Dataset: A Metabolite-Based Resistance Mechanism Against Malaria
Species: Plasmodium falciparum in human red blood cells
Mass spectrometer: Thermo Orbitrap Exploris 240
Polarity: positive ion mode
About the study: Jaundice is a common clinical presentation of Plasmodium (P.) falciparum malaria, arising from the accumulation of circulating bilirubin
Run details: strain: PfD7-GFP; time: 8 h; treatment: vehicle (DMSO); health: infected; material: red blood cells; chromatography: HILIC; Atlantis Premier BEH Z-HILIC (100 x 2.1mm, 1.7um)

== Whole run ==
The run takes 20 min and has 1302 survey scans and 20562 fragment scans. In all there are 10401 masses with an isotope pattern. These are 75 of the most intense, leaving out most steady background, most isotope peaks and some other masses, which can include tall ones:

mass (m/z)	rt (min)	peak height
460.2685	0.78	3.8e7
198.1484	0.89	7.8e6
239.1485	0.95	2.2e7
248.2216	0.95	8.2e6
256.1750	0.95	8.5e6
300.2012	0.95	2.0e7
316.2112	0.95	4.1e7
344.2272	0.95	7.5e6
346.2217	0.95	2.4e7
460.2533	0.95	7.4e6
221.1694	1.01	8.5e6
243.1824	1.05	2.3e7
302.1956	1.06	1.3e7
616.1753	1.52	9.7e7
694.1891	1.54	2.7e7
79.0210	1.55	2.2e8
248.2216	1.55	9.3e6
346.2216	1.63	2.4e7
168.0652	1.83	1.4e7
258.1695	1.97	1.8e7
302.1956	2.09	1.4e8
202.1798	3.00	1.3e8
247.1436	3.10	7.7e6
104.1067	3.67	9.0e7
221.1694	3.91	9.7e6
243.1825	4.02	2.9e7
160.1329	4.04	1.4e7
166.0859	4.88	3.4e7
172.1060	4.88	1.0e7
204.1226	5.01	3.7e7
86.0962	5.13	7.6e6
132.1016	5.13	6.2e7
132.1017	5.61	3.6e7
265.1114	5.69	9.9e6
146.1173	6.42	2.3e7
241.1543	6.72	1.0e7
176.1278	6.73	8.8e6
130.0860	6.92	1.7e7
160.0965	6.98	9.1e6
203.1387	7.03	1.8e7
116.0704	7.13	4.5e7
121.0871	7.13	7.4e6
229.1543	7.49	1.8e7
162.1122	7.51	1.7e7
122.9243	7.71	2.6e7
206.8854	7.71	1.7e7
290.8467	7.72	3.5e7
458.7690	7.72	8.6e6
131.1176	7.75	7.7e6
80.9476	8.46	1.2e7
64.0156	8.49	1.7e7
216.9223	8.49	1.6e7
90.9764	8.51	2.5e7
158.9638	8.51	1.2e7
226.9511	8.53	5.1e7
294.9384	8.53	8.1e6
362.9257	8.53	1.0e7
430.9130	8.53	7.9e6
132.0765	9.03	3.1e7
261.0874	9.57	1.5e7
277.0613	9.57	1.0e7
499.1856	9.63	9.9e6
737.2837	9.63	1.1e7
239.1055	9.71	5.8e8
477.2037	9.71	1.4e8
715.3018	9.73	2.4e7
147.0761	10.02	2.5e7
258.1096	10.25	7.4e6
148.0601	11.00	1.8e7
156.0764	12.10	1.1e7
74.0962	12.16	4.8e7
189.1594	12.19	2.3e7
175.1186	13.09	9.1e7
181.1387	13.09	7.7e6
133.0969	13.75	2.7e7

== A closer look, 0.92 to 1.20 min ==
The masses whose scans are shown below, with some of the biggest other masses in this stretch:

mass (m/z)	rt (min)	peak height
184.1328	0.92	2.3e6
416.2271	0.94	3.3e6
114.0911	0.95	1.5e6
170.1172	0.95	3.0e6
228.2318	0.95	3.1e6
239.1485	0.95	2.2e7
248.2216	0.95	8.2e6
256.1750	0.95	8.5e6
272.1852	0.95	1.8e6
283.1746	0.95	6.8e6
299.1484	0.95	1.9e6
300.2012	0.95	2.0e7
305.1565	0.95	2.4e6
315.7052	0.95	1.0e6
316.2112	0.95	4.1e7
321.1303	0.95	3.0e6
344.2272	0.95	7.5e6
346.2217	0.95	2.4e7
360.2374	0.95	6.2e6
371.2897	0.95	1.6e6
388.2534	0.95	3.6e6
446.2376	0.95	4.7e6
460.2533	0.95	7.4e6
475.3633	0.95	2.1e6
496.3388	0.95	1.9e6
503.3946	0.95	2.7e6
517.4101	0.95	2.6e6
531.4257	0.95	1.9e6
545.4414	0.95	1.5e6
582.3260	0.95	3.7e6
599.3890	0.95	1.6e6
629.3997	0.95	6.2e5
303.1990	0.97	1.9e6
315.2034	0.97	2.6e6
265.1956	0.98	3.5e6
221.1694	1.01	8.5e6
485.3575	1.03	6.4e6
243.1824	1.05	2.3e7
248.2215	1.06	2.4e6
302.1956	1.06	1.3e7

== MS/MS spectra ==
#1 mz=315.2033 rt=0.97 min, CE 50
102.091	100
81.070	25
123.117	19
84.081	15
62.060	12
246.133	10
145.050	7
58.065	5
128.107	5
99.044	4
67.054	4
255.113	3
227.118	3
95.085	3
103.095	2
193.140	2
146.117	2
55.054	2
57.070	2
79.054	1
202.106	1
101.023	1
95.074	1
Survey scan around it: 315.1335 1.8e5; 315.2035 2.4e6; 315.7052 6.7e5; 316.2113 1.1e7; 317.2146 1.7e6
Likely multiply charged ion. Another ion of the same compound would help confirm this. (p = 0.90)

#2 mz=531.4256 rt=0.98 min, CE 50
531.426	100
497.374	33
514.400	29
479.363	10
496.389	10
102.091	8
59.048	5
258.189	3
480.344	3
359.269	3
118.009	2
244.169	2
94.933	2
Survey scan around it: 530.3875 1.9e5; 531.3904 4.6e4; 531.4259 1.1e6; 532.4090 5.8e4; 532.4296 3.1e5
Losses from the precursor: NH3 to 514.400, H2O + NH3 to 496.389. Candidate ion formulas, none certain: C31H55N4O3+, score 0.85. Top candidate: [M+H]+ of C31H54N4O3. Assuming C31H55N4O3+: assigned ions: 514.400 C31H52N3O3+, 496.389 C31H50N3O2+. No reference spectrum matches.

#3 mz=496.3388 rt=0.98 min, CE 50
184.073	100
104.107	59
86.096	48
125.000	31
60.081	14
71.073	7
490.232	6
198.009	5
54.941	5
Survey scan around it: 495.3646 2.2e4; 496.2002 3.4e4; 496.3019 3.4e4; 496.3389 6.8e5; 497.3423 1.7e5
Fragment formulas: 184.073 C5H15NO4P+, 125.000 C2H6O4P+, 104.107 C5H14NO+, 86.096 C5H12N+, 60.081 C3H10N+. lysophosphatidylcholine; LPC 16:0; C24H50NO7P; [M+H]+.

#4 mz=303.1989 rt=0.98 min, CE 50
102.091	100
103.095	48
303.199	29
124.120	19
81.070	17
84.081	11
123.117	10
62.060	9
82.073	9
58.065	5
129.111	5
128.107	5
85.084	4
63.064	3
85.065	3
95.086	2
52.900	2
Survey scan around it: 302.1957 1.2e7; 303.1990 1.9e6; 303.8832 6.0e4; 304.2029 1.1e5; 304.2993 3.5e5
Tentatively CC1(C)CC(OC(=O)CCC(=O)O)CC(C)(C)N1CCO (C15H27NO5, [M+H]+). What was isolated is the M+1 isotope of that ion. (p = 0.60)

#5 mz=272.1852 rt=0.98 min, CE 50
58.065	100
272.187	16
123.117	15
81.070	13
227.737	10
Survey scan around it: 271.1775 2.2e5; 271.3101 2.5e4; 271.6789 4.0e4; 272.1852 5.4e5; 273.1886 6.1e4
Peaks explained: 123.117 C9H15+, 81.070 C6H9+, 58.065 C3H8N+. C14H26NO4+; most likely C14H25NO4 as [M+H]+. No structure assigned. (p = 0.98).
Structure candidates for C14H25NO4 [M+H]+, most likely first: 39% CC1(C)CC(OC(=O)CCCC(=O)O)CC(C)(C)N1 | 15% COC(=O)CCC(=O)OC1CC(C)(C)NC(C)(C)C1 | 9% CC(CC(=O)OC1CC(C)(C)NC(C)(C)C1)C(=O)O | 37% other

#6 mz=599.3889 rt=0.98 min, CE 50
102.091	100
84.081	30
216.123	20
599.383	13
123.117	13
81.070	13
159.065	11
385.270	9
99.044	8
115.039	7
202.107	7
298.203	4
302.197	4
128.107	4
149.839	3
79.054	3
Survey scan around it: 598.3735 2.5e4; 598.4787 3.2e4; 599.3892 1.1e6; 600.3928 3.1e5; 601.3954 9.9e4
Candidate ion formulas, none certain: C31H55N2O9+, score 0.84. Assuming C31H55N2O9+: assigned product ions: 216.123 C10H18NO4+, 102.091 C5H12NO+, 84.081 C5H10N+. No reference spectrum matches.

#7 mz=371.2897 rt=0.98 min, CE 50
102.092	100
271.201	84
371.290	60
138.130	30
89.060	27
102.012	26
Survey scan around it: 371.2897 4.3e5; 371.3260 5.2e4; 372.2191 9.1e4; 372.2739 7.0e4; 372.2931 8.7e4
Assigned product ions: 271.201 C14H27N2O3+, 102.092 C5H12NO+. Ion formula probably C20H39N2O4+. (p = 0.85)

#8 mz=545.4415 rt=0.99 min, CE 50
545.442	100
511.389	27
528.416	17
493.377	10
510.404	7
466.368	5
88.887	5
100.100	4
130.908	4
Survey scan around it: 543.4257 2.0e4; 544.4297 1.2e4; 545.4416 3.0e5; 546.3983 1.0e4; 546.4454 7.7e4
Losses from the precursor: NH3 to 528.416, H2O + NH3 to 510.404. Candidate ion formulas, none certain: C32H57N4O3+, score 0.81. Top candidate: [M+H]+ of C32H56N4O3. Assuming C32H57N4O3+: assigned ions: 528.416 C32H54N3O3+, 510.404 C32H52N3O2+, 466.368 C31H48NO2+. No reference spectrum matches.

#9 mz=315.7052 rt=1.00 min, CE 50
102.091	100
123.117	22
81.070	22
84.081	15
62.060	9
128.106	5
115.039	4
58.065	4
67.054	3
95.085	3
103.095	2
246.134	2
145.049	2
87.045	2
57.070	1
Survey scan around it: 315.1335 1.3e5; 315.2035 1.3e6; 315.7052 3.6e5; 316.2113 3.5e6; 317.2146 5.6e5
Small ions: 102.091 C5H12NO+, 84.081 C5H10N+, 81.070 C6H9+, 62.060 C2H8NO+. Possible markers: 84.081 (lysine or pipecolate immonium). No formula scored well. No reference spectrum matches.

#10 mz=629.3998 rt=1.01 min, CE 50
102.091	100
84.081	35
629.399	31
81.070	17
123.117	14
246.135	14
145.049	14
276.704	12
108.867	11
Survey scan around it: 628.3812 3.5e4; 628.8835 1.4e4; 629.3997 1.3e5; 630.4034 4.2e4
Peaks explained: 145.049 C6H9O4+, 123.117 C9H15+, 102.091 C5H12NO+, 84.081 C5H10N+, 81.070 C6H9+. Ion formula probably C32H57N2O10+. (p = 0.60).
Structure candidates for C32H56N2O10 [M+H]+, most likely first: 14% CC1(C)CC(OC(=O)CCC(=O)OCCOC(=O)CCC(=O)OC2CC(C)(C)N(CCO)C(C)(C)C2)CC(C)(C)N1CCO (in silico) | 86% other

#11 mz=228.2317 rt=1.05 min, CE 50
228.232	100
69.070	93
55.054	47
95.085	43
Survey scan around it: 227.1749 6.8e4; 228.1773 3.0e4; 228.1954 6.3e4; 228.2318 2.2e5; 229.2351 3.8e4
Assigned product ions: 95.085 C7H11+, 69.070 C5H9+, 55.054 C4H7+. The ion is C14H30NO+. (p = 0.99)

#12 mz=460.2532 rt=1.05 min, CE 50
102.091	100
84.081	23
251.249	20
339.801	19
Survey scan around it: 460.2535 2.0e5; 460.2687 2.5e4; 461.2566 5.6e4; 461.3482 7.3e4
Fragment formulas: 102.091 C5H12NO+, 84.081 C5H10N+. Ion formula probably C22H38NO9+. (p = 0.52).
Structure candidates for C22H37NO9 [M+H]+, most likely first: 10% CCCCCCCC(=O)C(C)C(=O)N1CCCC1COC1OC(C(=O)O)C(O)C(O)C1O (in silico) | 90% other

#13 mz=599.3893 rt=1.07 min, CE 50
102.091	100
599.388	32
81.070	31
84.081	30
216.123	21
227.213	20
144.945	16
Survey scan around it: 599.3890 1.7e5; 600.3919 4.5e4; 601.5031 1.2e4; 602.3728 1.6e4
Candidate ion formulas, none certain: C31H55N2O9+, score 0.75. Assuming C31H55N2O9+: peaks explained: 216.123 C10H18NO4+, 102.091 C5H12NO+, 84.081 C5H10N+, 81.070 C6H9+. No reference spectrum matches.

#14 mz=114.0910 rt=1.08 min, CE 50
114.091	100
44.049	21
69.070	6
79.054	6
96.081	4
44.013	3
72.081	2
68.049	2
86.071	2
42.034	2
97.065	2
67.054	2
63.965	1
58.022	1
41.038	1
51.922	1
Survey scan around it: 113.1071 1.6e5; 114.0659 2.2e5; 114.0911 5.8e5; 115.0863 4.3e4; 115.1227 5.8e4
Peaks explained: 79.054 C6H7+, 69.070 C5H9+, 44.049 C2H6N+. The ion is C6H12NO+. (p = 1.00) Likely class: Lactams.

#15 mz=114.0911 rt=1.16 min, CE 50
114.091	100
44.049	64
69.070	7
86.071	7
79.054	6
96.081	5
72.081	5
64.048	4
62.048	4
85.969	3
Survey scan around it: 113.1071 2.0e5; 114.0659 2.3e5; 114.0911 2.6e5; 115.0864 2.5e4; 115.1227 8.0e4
Assigned ions: 79.054 C6H7+, 69.070 C5H9+, 44.049 C2H6N+. The ion is C6H12NO+. (p = 1.00).
Structure candidates, most likely first: 25% Caprolactam, OC1=NCCCCC1 as [M+H]+ | 4% Aminocaproic acid, NCCCCCC(=O)O as [M+H-H2O]+ | 3% 2-iminohexan-3-one, CCCC(=O)C(C)=N as [M+H]+ | 68% other

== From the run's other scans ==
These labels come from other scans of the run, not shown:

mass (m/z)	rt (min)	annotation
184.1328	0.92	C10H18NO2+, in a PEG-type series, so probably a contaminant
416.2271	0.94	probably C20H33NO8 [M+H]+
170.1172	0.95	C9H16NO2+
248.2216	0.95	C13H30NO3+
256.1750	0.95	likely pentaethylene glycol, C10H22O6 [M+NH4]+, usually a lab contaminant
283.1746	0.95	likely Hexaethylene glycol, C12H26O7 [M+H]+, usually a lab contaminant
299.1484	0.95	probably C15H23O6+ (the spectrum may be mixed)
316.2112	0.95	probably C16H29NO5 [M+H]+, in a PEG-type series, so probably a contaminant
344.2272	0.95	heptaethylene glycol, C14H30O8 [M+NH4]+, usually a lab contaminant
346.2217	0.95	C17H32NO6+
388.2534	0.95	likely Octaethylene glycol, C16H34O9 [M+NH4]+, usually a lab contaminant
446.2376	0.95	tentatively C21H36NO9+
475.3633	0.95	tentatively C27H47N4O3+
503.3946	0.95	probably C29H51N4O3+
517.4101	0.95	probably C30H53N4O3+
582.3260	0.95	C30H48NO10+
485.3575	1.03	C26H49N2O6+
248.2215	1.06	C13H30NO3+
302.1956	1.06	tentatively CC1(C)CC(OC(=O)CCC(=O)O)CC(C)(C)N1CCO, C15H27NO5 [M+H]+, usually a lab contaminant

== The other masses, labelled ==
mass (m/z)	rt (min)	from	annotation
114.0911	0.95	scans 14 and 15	C6H12NO+
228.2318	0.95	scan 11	C14H30NO+
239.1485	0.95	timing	probably [M+H]+ of the molecule that gives 256.1750 (likely pentaethylene glycol), usually a lab contaminant
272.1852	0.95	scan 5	probably C14H25NO4 [M+H]+, in a PEG-type series, so probably a contaminant
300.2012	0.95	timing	probably [M+NH4]+ of the molecule that gives 283.1746 (likely Hexaethylene glycol), usually a lab contaminant
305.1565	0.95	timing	probably [M+Na]+ of the molecule that gives 283.1746 (likely Hexaethylene glycol), usually a lab contaminant
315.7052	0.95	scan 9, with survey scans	probably an isotope peak of 315.2034
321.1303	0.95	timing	probably [M+K]+ of the molecule that gives 283.1746 (likely Hexaethylene glycol), usually a lab contaminant
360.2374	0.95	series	probably a PEG-type polymer or detergent, in a series with steps of C2H4O
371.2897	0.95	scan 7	tentatively C20H39N2O4+
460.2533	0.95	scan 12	tentatively C22H38NO9+
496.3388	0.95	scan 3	LPC 16:0, C24H50NO7P [M+H]+
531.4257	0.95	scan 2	not assigned
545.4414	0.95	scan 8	not assigned
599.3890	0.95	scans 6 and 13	not assigned
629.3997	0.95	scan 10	tentatively C32H57N2O10+
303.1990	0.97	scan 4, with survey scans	probably an isotope peak of 300.2012
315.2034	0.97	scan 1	probably a multiply charged ion
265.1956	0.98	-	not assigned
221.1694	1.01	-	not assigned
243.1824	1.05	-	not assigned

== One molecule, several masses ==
- At 0.95 min, 2 masses probably come from one molecule, likely pentaethylene glycol (C10H22O6), usually a lab contaminant: 256.1750 [M+NH4]+ and 239.1485 [M+H]+.
- At 0.95 min, 4 masses probably come from one molecule, likely Hexaethylene glycol (C12H26O7), usually a lab contaminant: 283.1746 [M+H]+, 305.1565 [M+Na]+, 300.2012 [M+NH4]+ and 321.1303 [M+K]+.